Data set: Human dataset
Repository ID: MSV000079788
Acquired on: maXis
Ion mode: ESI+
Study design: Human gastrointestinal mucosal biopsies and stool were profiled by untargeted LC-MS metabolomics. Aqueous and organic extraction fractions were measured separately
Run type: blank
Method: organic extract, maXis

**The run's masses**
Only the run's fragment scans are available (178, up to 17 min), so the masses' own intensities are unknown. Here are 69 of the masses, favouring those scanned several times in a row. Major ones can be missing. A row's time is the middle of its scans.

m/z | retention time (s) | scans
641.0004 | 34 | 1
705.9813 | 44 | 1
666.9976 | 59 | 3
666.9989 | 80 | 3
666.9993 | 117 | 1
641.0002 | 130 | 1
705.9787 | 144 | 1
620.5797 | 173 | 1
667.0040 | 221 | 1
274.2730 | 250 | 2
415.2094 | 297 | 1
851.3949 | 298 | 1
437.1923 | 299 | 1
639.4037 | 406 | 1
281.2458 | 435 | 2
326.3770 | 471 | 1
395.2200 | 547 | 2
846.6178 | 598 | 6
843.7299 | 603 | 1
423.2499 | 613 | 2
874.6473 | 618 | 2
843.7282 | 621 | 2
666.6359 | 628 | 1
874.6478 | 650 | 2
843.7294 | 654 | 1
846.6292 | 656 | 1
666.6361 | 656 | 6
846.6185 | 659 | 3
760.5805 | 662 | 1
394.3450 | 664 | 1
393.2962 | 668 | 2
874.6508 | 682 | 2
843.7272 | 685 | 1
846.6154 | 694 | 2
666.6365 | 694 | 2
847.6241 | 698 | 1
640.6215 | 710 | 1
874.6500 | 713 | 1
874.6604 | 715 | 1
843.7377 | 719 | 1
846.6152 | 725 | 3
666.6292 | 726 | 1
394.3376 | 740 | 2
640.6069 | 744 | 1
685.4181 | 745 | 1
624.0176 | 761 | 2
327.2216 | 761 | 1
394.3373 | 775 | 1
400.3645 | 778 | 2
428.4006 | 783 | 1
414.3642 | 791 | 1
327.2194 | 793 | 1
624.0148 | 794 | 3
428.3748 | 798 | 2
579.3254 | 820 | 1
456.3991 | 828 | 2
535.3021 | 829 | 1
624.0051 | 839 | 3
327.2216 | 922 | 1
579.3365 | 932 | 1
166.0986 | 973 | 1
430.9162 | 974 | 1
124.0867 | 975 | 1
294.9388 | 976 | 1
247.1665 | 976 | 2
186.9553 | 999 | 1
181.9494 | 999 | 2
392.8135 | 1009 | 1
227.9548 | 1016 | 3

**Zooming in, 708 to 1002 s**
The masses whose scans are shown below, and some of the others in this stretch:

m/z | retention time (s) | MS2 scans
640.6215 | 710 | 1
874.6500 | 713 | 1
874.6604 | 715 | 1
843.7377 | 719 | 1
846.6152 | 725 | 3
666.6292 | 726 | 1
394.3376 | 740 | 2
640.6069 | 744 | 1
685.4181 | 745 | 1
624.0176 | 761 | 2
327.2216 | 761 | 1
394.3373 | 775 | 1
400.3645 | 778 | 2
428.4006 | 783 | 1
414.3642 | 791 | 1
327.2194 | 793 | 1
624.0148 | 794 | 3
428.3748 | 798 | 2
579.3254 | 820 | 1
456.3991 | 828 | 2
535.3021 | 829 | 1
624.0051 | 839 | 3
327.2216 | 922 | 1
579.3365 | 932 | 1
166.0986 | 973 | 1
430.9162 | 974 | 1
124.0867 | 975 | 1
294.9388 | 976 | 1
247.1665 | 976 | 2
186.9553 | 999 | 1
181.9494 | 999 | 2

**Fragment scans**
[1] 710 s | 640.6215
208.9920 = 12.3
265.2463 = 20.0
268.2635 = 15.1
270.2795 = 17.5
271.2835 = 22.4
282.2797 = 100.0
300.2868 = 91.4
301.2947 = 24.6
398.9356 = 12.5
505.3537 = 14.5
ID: Probably Cer 40:0;O3, C40H81NO4, as [M+H]+.
Peak assignments: 300.2868 = C18H38NO2+ | 282.2797 = C18H36NO+ | 270.2795 = C17H36NO+ | 268.2635 = C17H34NO+

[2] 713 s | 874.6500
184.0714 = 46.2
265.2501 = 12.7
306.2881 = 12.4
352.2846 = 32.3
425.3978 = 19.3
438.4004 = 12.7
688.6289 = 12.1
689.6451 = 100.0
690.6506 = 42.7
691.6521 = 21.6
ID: Lipid: PS 42:1 (C48H92NO10P, [M+H]+).
Peak assignments: 689.6451 = C45H85O4+ loss of C3H8NO6P | 425.3978 = C27H53O3+ | 352.2846 = C21H38NO3+ | 265.2501 = C18H33O+

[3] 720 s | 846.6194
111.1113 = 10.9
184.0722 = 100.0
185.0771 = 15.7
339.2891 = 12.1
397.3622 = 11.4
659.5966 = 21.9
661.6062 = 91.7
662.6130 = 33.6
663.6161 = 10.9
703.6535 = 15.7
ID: Lipid: PS 40:1 (C46H88NO10P, [M+H]+).
Peak assignments: 659.5966 = C43H79O4+ loss of C3H10NO6P | 339.2891 = C21H39O3+

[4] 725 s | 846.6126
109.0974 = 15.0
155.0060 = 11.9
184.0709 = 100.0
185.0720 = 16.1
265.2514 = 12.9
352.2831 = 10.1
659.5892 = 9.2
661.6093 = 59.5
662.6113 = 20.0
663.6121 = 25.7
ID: Probably PS 40:1, C46H88NO10P, as [M+H]+. A better scan would help confirm this.
Peak assignments: 661.6093 = C43H81O4+ loss of C3H8NO6P | 352.2831 = C21H38NO3+ | 265.2514 = C18H33O+

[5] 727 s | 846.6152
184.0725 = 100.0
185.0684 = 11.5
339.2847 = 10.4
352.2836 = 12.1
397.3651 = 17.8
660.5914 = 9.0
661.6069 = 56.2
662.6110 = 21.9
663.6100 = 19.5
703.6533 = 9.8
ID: phosphatidylserine; PS 40:1; C46H88NO10P; [M+H]+.
Peak assignments: 660.5914 = C42H78NO4+ loss of C4H11O6P | 397.3651 = C25H49O3+ | 352.2836 = C21H38NO3+

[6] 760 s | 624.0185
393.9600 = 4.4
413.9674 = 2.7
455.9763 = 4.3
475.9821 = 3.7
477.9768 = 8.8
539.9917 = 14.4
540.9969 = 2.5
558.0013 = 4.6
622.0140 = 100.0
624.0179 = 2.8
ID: Reads as inorganic or metal-containing ion.

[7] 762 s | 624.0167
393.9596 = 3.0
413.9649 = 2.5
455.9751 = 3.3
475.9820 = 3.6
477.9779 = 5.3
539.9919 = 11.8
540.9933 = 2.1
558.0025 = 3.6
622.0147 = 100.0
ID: Reads as inorganic or metal-containing ion.

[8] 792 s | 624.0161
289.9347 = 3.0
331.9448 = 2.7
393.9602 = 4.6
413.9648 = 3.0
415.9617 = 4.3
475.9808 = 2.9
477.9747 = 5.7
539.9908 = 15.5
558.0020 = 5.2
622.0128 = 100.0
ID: Reads as inorganic or metal-containing ion.

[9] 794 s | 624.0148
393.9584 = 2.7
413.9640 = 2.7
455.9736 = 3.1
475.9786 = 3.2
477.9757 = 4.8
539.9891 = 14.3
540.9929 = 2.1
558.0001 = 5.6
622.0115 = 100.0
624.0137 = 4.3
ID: Reads as inorganic or metal-containing ion.

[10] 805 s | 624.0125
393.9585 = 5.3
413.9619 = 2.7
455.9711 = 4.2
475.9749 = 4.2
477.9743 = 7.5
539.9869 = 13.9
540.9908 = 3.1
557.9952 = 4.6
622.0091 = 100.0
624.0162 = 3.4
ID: Reads as inorganic or metal-containing ion.

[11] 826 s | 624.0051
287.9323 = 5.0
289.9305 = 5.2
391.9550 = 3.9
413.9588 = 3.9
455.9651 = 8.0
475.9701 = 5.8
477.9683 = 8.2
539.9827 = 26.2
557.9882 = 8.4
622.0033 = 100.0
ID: Reads as inorganic or metal-containing ion.

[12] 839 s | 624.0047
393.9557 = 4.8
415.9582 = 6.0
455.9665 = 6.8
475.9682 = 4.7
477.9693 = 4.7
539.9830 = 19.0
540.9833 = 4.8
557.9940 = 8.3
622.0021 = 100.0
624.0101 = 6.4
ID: Reads as inorganic or metal-containing ion.

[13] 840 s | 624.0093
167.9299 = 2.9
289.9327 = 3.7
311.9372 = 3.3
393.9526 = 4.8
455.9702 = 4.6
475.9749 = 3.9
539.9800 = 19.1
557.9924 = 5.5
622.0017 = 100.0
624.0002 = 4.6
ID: Reads as inorganic or metal-containing ion. A better scan would help confirm this.

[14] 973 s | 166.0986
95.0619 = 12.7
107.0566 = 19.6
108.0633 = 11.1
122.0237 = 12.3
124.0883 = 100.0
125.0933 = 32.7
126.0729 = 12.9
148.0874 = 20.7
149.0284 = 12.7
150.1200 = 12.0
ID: Tentative composition C8H12N3O+. A better scan would help confirm this.

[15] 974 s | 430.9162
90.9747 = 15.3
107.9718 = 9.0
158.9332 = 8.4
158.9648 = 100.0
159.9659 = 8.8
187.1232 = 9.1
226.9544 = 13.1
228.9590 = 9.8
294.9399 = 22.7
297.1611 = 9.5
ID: Reads as salt cluster ion. A better scan would help confirm this.

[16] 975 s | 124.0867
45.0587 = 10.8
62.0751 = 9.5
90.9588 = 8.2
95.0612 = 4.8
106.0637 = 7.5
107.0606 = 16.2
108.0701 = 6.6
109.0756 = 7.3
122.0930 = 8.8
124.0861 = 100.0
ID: Likely formula C6H9N3 ([M+H]+, ion C6H10N3+).

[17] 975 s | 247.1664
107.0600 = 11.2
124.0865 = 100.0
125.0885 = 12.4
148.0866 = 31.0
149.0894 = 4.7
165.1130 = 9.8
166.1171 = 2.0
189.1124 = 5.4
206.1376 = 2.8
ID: Elutes with scan 16, and the two masses fit one molecule, C6H9N3, as [M+H]+ there and [2M+H]+ here. So this ion is probably C12H19N6+.
Peak assignments: 189.1124 = C10H13N4+ loss of C2H6N2 | 165.1130 = C8H13N4+ loss of C4H6N2 | 148.0866 = C8H10N3+ loss of C4H9N3 | 124.0865 = C6H10N3+ loss of C6H9N3 | 107.0600 = C6H7N2+ loss of C6H12N4

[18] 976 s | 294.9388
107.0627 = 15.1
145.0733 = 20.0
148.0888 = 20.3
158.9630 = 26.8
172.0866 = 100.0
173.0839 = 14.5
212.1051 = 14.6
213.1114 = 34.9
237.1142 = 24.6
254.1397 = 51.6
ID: Reads as salt cluster ion. A better scan would help confirm this.

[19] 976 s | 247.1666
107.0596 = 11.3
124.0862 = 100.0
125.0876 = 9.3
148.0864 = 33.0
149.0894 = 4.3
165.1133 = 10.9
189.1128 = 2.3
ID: Elutes with scan 16, and the two masses fit one molecule, C6H9N3, as [M+H]+ there and [2M+H]+ here. The ion is then C12H19N6+.
Peak assignments: 165.1133 = C8H13N4+ loss of C4H6N2 | 148.0864 = C8H10N3+ loss of C4H9N3 | 124.0862 = C6H10N3+ loss of C6H9N3 | 107.0596 = C6H7N2+ loss of C6H12N4

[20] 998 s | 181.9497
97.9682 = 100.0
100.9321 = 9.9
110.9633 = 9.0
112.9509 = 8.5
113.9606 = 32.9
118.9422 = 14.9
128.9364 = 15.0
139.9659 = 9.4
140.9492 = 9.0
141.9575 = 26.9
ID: Reads as inorganic or metal-containing ion.

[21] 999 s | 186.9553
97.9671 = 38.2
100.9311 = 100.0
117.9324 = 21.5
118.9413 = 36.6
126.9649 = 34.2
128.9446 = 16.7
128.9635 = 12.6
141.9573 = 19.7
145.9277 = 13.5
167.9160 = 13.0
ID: Reads as inorganic or metal-containing ion. A better scan would help confirm this.

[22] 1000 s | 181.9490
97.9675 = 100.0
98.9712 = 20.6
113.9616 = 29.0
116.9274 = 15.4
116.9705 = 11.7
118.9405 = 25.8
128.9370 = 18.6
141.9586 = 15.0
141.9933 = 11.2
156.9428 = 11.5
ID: Reads as inorganic or metal-containing ion. A better scan would help confirm this.

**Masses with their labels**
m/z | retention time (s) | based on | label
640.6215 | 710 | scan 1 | likely Cer 40:0;O3, C40H81NO4 [M+H]+
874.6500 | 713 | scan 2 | PS 42:1, C48H92NO10P [M+H]+
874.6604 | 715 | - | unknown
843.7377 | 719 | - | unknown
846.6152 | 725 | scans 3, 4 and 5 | PS 40:1, C46H88NO10P [M+H]+
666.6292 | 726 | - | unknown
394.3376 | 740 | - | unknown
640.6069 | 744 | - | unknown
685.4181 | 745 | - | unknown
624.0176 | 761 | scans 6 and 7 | probably an inorganic or metal-containing ion
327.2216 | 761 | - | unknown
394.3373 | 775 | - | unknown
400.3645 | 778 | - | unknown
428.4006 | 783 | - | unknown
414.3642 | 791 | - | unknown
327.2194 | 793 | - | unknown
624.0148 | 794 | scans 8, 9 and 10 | probably an inorganic or metal-containing ion
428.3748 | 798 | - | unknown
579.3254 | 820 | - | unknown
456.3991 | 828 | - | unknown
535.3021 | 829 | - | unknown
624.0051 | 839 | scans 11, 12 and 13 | probably an inorganic or metal-containing ion
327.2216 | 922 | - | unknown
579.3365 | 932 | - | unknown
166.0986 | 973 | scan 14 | tentatively C8H12N3O+
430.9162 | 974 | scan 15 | probably a salt cluster ion
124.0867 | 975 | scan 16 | probably C6H9N3 [M+H]+
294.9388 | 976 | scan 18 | probably a salt cluster ion
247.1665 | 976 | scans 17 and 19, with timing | probably [2M+H]+ of the molecule that gives 124.0867 (C6H9N3)
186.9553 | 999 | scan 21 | probably an inorganic or metal-containing ion
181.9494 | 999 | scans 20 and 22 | probably an inorganic or metal-containing ion

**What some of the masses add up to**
- At 975 s, 2 masses probably come from one molecule, C6H9N3: 124.0867 [M+H]+ and 247.1665 [2M+H]+.